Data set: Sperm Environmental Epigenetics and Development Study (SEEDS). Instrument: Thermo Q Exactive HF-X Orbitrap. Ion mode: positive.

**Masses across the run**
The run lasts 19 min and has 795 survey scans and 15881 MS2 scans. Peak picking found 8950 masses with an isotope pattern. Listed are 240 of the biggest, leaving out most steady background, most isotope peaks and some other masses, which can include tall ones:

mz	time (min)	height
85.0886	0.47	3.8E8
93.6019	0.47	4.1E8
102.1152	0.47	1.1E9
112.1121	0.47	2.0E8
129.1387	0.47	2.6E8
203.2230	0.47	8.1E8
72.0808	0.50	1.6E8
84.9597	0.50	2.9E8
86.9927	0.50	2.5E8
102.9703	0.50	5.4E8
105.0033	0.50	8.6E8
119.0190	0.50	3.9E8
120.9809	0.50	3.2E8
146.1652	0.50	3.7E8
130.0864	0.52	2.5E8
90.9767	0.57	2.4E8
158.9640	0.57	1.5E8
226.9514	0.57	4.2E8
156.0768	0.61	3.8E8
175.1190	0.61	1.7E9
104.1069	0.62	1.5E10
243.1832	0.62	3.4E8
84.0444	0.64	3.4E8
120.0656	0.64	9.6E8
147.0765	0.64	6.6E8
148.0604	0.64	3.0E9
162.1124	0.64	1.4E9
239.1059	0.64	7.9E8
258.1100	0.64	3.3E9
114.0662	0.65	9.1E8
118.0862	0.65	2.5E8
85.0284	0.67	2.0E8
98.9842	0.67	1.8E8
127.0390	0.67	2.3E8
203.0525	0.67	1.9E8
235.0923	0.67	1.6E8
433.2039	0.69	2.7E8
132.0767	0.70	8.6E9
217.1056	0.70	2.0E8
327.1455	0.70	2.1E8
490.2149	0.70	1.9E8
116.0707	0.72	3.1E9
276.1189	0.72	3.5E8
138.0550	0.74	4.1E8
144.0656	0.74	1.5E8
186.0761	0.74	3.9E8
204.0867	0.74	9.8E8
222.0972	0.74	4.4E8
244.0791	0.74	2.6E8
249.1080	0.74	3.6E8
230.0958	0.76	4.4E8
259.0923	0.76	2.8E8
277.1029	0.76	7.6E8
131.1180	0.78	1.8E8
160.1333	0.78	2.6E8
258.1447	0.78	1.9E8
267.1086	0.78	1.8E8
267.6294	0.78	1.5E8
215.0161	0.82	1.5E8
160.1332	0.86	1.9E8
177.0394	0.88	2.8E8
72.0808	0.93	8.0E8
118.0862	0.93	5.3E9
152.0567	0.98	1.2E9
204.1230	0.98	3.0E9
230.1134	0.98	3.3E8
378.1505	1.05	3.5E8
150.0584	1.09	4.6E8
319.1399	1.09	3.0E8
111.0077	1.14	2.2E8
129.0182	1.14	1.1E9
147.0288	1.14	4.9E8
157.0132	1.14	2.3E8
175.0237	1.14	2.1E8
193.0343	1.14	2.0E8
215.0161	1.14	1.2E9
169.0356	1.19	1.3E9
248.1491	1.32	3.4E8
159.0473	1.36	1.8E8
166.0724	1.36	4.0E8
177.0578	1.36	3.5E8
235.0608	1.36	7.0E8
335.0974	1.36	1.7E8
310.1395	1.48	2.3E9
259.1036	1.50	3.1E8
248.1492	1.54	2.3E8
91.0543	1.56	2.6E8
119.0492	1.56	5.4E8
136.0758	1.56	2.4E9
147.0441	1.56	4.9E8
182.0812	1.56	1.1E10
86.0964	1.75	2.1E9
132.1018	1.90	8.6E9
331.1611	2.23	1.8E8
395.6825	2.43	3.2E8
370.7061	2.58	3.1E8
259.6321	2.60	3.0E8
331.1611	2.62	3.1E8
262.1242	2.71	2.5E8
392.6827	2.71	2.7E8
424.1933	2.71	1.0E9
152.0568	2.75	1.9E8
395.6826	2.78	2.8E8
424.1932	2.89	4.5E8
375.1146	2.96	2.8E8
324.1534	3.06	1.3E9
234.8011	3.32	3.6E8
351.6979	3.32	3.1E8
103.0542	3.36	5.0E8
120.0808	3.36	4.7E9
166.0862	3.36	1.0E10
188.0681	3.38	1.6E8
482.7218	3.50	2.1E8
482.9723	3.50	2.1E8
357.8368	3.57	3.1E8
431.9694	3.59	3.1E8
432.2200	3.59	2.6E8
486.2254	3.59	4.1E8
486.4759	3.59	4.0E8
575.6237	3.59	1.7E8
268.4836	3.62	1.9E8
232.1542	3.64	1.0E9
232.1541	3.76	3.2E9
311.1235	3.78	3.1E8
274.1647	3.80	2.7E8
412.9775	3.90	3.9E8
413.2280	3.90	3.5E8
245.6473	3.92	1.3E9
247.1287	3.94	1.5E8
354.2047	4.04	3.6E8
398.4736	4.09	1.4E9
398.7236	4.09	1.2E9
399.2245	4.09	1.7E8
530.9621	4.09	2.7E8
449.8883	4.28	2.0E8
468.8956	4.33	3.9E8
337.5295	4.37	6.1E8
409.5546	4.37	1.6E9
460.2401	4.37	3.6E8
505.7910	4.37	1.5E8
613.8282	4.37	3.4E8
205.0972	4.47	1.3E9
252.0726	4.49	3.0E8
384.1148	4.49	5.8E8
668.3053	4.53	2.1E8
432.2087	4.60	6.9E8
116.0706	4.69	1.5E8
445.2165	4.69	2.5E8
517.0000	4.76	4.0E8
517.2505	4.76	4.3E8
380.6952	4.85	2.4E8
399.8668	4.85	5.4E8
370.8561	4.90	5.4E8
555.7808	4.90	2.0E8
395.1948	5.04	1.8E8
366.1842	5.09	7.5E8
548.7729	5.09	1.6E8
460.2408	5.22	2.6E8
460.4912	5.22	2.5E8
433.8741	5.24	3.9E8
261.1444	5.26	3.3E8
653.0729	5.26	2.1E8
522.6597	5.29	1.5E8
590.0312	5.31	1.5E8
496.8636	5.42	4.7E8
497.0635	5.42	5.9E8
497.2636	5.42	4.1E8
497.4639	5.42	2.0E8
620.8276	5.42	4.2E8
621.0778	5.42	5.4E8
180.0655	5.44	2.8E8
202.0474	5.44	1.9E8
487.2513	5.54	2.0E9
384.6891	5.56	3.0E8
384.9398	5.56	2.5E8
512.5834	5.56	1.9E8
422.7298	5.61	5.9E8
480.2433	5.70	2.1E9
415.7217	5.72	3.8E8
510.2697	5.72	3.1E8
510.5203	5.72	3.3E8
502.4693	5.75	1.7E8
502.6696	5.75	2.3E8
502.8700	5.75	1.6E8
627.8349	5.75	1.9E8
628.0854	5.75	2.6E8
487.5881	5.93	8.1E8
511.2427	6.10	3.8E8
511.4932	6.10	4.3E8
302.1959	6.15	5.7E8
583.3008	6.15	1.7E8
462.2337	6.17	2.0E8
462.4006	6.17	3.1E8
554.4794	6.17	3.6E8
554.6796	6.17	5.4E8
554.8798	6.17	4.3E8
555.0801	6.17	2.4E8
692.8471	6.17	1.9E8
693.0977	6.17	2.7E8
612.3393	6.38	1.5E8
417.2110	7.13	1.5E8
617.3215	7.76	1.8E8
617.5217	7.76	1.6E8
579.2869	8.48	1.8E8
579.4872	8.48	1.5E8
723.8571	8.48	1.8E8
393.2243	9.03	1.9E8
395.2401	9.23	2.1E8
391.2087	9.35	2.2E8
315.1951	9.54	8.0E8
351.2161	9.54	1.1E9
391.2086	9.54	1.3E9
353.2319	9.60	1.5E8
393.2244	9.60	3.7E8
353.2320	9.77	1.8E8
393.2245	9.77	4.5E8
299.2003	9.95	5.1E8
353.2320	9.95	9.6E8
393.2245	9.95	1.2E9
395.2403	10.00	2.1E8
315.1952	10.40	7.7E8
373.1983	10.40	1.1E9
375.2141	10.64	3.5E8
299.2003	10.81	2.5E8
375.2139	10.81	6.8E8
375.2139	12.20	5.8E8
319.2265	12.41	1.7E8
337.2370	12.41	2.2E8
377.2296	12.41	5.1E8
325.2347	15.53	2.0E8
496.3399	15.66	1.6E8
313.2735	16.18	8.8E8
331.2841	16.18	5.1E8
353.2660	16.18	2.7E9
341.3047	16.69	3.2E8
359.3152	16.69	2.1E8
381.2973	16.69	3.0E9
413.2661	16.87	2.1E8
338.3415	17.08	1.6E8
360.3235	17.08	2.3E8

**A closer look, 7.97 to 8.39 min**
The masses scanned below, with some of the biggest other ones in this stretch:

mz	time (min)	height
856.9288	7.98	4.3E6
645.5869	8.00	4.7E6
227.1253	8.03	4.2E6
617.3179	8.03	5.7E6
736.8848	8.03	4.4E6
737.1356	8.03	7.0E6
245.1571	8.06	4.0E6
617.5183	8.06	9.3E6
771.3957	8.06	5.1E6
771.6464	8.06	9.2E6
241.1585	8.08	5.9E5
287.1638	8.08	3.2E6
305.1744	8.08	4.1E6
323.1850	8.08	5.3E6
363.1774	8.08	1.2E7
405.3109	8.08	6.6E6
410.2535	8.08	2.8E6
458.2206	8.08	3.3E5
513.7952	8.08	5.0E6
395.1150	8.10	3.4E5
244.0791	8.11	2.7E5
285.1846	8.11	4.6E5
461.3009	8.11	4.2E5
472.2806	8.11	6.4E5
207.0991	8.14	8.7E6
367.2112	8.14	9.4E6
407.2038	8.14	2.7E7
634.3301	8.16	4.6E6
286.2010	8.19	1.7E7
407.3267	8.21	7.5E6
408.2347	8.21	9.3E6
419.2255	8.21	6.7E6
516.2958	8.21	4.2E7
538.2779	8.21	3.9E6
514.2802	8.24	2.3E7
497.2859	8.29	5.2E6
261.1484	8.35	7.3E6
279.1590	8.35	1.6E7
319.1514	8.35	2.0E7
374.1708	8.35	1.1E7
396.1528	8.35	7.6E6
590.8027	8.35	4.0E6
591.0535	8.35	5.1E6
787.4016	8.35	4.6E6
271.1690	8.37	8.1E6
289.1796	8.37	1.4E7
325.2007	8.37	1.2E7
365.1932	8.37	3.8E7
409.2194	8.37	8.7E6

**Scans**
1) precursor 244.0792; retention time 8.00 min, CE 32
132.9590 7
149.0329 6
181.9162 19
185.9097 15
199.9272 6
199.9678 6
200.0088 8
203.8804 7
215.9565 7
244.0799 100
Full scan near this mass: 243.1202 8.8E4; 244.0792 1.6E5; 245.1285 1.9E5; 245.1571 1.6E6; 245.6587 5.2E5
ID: The ion is C8H15NNaO6+. This scan alone may not settle the call.

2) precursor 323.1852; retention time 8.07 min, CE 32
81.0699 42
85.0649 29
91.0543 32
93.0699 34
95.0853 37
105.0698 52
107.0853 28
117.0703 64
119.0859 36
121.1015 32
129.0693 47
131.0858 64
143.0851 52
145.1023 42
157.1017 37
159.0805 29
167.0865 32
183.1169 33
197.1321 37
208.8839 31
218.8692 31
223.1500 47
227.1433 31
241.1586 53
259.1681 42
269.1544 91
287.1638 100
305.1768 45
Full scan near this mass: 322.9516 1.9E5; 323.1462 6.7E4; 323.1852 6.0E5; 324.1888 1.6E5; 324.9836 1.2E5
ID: The ion is C18H27O5+. Confidence 0.99.
Peak formulas, by exact mass: 81.0699 = C6H9+; 85.0649 = C5H9O+; 91.0543 = C7H7+; 93.0699 = C7H9+; 95.0853 = C7H11+; 105.0698 = C8H9+; 107.0853 = C8H11+; 117.0703 = C9H9+; 119.0859 = C9H11+; 121.1015 = C9H13+; 129.0693 = C10H9+; 131.0858 = C10H11+; 143.0851 = C11H11+; 157.1017 = C12H13+; 159.0805 = C11H11O+; 167.0865 = C13H11+; 197.1321 = C15H17+; 227.1433 = C16H19O+; 241.1586 = C17H21O+; 269.1544 = C18H21O2+; 287.1638 = C18H23O3+

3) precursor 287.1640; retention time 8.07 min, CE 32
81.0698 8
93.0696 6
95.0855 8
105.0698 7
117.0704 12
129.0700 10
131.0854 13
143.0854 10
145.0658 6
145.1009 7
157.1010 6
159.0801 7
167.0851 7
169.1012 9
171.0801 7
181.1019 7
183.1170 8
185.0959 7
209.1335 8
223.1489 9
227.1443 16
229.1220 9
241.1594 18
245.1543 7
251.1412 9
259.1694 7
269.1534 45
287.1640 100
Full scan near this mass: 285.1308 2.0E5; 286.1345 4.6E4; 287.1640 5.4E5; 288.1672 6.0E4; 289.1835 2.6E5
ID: Elutes with scan 2, and together they fit one molecule, C18H26O5, as [M+H]+ there and [M+H-2H2O]+ here. That would make the ion C18H23O3+.
Peak formulas, by exact mass: 81.0698 = C6H9+; 93.0696 = C7H9+; 95.0855 = C7H11+; 105.0698 = C8H9+; 117.0704 = C9H9+; 129.0700 = C10H9+; 131.0854 = C10H11+; 143.0854 = C11H11+; 145.0658 = C10H9O+; 145.1009 = C11H13+; 157.1010 = C12H13+; 159.0801 = C11H11O+; 167.0851 = C13H11+; 169.1012 = C13H13+; 171.0801 = C12H11O+; 181.1019 = C14H13+; 183.1170 = C14H15+; 185.0959 = C13H13O+; 209.1335 = C16H17+; 223.1489 = C17H19+; 229.1220 = C15H17O2+; 241.1594 = C17H21O+; 245.1543 = C16H21O2+; 259.1694 = C17H23O2+; 269.1534 = C18H21O2+; 287.1640 = C18H23O3+ (precursor)

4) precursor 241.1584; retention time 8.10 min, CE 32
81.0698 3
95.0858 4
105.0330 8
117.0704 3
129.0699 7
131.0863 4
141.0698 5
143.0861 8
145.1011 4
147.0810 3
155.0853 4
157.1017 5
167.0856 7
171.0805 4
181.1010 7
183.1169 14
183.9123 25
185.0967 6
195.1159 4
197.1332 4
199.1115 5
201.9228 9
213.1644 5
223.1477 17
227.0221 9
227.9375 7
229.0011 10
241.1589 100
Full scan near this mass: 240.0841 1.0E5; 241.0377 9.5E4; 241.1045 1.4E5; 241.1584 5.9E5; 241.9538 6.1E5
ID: The ion is C17H21O+. May be an in-source fragment. Confidence 0.93.
Peak formulas, by exact mass: 81.0698 = C6H9+; 95.0858 = C7H11+; 105.0330 = C7H5O+; 117.0704 = C9H9+; 129.0699 = C10H9+; 131.0863 = C10H11+; 141.0698 = C11H9+; 143.0861 = C11H11+; 145.1011 = C11H13+; 147.0810 = C10H11O+; 155.0853 = C12H11+; 157.1017 = C12H13+; 167.0856 = C13H11+; 171.0805 = C12H11O+; 181.1010 = C14H13+; 183.1169 = C14H15+; 185.0967 = C13H13O+; 197.1332 = C15H17+; 199.1115 = C14H15O+; 213.1644 = C16H21+; 223.1477 = C17H19+; 241.1589 = C17H21O+ (precursor)

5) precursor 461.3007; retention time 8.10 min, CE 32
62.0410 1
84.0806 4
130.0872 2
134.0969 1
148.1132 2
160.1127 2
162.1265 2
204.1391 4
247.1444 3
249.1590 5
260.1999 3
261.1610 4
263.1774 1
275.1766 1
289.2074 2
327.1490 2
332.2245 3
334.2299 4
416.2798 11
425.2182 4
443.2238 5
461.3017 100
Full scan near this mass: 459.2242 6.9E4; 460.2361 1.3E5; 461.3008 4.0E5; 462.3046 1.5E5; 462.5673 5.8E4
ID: Best ion formula, uncertain: C26H41N2O5+. This scan alone may not settle the call. Confidence 0.81.
Peak formulas, by exact mass: 84.0806 = C5H10N+; 130.0872 = C6H12NO2+; 134.0969 = C9H12N+; 160.1127 = C11H14N+; 204.1391 = C13H18NO+; 247.1444 = C14H19N2O2+; 249.1590 = C14H21N2O2+; 332.2245 = C23H28N2+•; 334.2299 = C24H30O+•; 416.2798 = C25H38NO4+; 461.3017 = C26H41N2O5+ (precursor)

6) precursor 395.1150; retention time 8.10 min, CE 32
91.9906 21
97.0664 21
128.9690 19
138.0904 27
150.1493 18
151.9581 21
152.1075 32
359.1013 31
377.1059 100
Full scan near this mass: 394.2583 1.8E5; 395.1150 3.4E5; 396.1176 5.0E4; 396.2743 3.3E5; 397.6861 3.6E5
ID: Neutral losses: H2O to 377.1059. By mass alone: 152.1075 C9H14NO+. No formula scored well. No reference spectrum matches.

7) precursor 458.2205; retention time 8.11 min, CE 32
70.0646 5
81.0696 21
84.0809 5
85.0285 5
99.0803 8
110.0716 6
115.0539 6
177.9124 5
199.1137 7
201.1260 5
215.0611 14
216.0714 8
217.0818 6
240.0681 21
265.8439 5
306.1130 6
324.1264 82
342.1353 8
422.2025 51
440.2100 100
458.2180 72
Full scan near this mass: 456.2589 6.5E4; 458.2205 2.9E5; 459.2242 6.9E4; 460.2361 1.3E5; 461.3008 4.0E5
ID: Neutral losses: H2O to 440.2100. By mass alone: 115.0539 C9H7+, 110.0716 C5H8N3+, 99.0803 C6H11O+, 85.0285 C4H5O2+, 81.0696 C6H9+, 70.0646 C4H8N+. No formula scored well. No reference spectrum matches.

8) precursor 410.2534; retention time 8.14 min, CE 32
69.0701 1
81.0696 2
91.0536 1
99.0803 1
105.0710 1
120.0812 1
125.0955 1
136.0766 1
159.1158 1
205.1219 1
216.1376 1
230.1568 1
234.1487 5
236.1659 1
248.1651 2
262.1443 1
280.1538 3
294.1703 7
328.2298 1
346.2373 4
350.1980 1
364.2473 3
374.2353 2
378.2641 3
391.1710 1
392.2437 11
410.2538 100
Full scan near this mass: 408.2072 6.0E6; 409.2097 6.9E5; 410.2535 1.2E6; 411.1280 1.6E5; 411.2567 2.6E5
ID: The ion is C22H36NO6+. Confidence 1.00.
Peak formulas, by exact mass: 69.0701 = C5H9+; 81.0696 = C6H9+; 91.0536 = C7H7+; 99.0803 = C6H11O+; 120.0812 = C8H10N+; 125.0955 = C8H13O+; 136.0766 = C8H10NO+; 205.1219 = C13H17O2+; 216.1376 = C14H18NO+; 234.1487 = C14H20NO2+; 248.1651 = C15H22NO2+; 262.1443 = C15H20NO3+; 280.1538 = C15H22NO4+; 294.1703 = C16H24NO4+; 346.2373 = C21H32NO3+; 364.2473 = C21H34NO4+; 392.2437 = C22H34NO5+; 410.2538 = C22H36NO6+ (precursor)

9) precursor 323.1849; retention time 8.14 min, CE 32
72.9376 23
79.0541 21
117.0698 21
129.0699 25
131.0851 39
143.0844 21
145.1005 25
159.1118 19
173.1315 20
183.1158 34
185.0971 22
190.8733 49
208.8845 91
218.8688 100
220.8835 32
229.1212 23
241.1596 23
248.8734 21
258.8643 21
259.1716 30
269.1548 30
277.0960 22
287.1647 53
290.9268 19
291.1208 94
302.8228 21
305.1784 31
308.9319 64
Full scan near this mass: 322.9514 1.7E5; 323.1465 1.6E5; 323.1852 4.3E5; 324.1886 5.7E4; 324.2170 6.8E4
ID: Best ion formula, uncertain: C18H27O5+.

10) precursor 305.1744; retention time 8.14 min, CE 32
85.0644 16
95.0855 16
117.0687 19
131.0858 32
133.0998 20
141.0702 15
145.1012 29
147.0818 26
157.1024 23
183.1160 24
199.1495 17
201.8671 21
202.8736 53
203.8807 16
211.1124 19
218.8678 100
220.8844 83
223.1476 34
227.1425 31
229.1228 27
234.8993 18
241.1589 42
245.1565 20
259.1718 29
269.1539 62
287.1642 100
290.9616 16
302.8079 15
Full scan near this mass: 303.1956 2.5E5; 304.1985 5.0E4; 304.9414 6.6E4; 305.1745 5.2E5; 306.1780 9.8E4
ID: Elutes with scan 2, and together they fit one molecule, C18H26O5, as [M+H]+ there and [M+H-H2O]+ here. So this ion is probably C18H25O4+.

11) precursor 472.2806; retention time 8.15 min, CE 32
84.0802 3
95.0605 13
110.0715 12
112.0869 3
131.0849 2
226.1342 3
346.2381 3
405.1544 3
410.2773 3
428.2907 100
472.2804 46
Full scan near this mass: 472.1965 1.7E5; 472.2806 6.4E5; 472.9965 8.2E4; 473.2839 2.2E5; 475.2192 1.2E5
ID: Neutral losses: CO2 to 428.2907. Ranked ion formulas (unconfirmed): C26H38N3O5+ 0.56. Top candidate: [M+H]+ of C26H37N3O5. If C26H38N3O5+: peaks explained: 428.2907 C25H38N3O3+, 110.0715 C5H8N3+, 95.0605 C5H7N2+. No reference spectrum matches.

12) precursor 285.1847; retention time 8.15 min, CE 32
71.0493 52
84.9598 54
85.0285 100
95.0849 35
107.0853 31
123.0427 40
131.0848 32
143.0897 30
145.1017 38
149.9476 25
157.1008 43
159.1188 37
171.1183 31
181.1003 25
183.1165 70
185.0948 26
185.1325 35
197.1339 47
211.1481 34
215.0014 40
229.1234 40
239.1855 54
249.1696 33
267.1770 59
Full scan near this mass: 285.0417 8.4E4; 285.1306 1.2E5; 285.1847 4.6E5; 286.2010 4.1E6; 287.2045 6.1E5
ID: Best ion formula, uncertain: C19H25O2+. Confidence 0.83.
Peak formulas, by exact mass: 71.0493 = C4H7O+; 85.0285 = C4H5O2+; 95.0849 = C7H11+; 107.0853 = C8H11+; 131.0848 = C10H11+; 145.1017 = C11H13+; 157.1008 = C12H13+; 181.1003 = C14H13+; 183.1165 = C14H15+; 185.1325 = C14H17+; 211.1481 = C16H19+; 229.1234 = C15H17O2+
Structure candidates for C19H24O2 [M+H]+, most likely first: C=C1CC2(C)C(=O)CCC2C2CCC3=CC(=O)CCC3C12: 0.14; CC1=CC2=CC(=O)CCC2C2CCC3(C)C(=O)CCC3C12: 0.05; CC12CCC3C(=CC=C4CC(=O)CCC43C)C1CCC2=O: 0.04; other: 0.77

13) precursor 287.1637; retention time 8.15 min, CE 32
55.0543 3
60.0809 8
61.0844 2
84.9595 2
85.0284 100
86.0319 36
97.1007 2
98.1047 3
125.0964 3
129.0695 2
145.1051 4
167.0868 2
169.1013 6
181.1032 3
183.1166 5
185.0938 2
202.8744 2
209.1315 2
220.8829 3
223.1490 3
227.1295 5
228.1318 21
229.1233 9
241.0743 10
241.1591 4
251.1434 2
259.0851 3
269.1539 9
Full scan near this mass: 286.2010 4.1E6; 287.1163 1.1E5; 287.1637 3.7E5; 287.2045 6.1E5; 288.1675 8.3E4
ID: Comes out with scan 2, and the two masses fit one molecule, C18H26O5, as [M+H]+ there and [M+H-2H2O]+ here. The ion is then C18H23O3+.
Peak formulas, by exact mass: 85.0284 = C4H5O2+; 169.1013 = C13H13+; 183.1166 = C14H15+; 229.1233 = C15H17O2+; 269.1539 = C18H21O2+

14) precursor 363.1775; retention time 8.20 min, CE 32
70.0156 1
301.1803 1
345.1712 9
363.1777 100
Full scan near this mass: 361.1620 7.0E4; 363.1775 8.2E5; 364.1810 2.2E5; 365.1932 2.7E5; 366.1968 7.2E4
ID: The ion is C18H28NaO6+. This scan alone may not settle the call.

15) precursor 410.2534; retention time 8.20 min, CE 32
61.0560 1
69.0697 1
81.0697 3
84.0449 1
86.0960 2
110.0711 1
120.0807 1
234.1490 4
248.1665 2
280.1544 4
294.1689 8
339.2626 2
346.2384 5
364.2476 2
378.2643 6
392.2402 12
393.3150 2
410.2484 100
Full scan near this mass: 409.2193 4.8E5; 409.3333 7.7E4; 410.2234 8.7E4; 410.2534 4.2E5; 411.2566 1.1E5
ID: Neutral losses: CH2O2 to 364.2476, CH2O2 + H2O to 346.2384. By mass alone: 120.0807 C8H10N+, 110.0711 C5H8N3+, 86.0960 C5H12N+, 84.0449 C4H6NO+, 81.0697 C6H9+, 69.0697 C5H9+. Possible markers: 86.0960 (leucine or isoleucine immonium). No formula scored well. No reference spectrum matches.

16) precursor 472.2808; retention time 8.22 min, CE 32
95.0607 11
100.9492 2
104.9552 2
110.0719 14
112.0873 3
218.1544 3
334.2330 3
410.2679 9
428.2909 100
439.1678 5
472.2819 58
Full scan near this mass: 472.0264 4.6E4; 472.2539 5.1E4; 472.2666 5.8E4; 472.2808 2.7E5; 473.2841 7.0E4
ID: Neutral losses: CO2 to 428.2909. Ranked ion formulas (unconfirmed): C26H38N3O5+ 0.72. Top candidate: [M+H]+ of C26H37N3O5. If C26H38N3O5+: fragments: 428.2909 C25H38N3O3+, 110.0719 C5H8N3+, 95.0607 C5H7N2+. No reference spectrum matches.

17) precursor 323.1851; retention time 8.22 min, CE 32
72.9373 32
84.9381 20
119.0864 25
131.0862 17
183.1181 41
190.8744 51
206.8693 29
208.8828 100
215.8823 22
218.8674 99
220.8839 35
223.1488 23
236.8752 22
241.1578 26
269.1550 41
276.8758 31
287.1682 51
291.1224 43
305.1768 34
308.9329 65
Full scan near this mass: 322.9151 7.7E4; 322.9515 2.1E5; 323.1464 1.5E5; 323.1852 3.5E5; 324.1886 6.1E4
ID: Best ion formula, uncertain: C18H27O5+. Much of the strong signal is not assigned to this ion. The spectrum may be mixed.

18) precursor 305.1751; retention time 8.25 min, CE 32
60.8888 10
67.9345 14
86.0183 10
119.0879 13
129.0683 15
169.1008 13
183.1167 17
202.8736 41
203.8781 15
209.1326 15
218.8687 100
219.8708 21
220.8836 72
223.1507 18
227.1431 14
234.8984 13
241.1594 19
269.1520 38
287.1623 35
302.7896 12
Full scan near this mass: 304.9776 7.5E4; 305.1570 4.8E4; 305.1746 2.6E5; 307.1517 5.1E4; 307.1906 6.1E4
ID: Comes out with scan 2, and together they fit one molecule, C18H26O5, as [M+H]+ there and [M+H-H2O]+ here. So this ion is probably C18H25O4+.

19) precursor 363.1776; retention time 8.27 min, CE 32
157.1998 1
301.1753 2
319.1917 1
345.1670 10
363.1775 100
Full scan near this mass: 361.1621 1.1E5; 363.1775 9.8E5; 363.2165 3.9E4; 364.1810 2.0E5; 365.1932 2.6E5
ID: The ion is C18H28NaO6+. This scan alone may not settle the call. Confidence 0.93.
Peak formulas, by exact mass: 345.1670 = C18H26NaO5+; 363.1775 = C18H28NaO6+ (precursor)

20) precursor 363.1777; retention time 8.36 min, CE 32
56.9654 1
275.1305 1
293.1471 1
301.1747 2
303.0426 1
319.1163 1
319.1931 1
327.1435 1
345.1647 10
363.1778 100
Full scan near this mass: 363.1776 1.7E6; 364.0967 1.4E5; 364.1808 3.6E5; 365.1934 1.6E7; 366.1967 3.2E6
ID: The ion is C18H28NaO6+. This scan alone may not settle the call.

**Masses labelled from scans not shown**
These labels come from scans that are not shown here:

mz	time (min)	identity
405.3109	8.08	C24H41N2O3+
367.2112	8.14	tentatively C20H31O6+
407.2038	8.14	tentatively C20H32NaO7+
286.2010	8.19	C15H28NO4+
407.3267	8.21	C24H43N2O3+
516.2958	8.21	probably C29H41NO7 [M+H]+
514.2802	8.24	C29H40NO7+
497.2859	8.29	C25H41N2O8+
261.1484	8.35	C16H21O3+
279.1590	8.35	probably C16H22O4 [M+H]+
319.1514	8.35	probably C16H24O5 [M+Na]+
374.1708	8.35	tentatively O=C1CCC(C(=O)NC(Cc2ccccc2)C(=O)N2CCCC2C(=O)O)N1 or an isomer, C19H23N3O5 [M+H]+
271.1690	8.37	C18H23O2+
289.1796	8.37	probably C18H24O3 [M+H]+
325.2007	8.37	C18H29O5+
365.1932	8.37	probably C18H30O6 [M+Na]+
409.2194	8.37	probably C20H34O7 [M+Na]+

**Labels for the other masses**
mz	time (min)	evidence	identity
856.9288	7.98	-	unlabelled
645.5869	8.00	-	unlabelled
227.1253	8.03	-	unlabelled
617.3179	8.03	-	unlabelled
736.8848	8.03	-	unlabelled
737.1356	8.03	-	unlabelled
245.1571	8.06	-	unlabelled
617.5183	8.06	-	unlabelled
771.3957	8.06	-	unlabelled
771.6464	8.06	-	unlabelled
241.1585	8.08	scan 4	probably C17H21O+
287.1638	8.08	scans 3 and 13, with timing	probably [M+H-2H2O]+ of the molecule that gives 323.1850 (C18H26O5)
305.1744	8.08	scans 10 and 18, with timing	probably [M+H-H2O]+ of the molecule that gives 323.1850 (C18H26O5)
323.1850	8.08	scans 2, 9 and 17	C18H27O5+, which with 305.1744 and 287.1638 fits [M+H]+ of C18H26O5
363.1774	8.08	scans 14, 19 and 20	probably C18H28NaO6+
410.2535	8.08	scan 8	C22H36NO6+
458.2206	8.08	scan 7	unlabelled
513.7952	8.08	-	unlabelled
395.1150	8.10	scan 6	unlabelled
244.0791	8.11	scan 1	probably C8H15NNaO6+
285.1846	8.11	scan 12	tentatively C19H25O2+
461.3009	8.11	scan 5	tentatively C26H41N2O5+
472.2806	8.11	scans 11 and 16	unlabelled
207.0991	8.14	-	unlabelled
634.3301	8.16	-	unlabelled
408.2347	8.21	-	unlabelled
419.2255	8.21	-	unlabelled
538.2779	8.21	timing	probably [M+Na]+ of the molecule that gives 516.2958 (C29H41NO7)
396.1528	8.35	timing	probably [M+Na]+ of the molecule that gives 374.1708 (C19H23N3O5)
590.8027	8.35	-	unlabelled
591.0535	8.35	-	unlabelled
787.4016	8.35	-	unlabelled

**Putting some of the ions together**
- At 8.08 min, 3 masses probably come from one molecule, C18H26O5: 323.1850 [M+H]+, 305.1744 [M+H-H2O]+ and 287.1638 [M+H-2H2O]+.
- At 8.21 min, 2 masses probably come from one molecule, C29H41NO7: 516.2958 [M+H]+ and 538.2779 [M+Na]+.
- At 8.35 min, 2 masses probably come from one molecule, tentatively O=C1CCC(C(=O)NC(Cc2ccccc2)C(=O)N2CCCC2C(=O)O)N1 or an isomer (C19H23N3O5): 374.1708 [M+H]+ and 396.1528 [M+Na]+.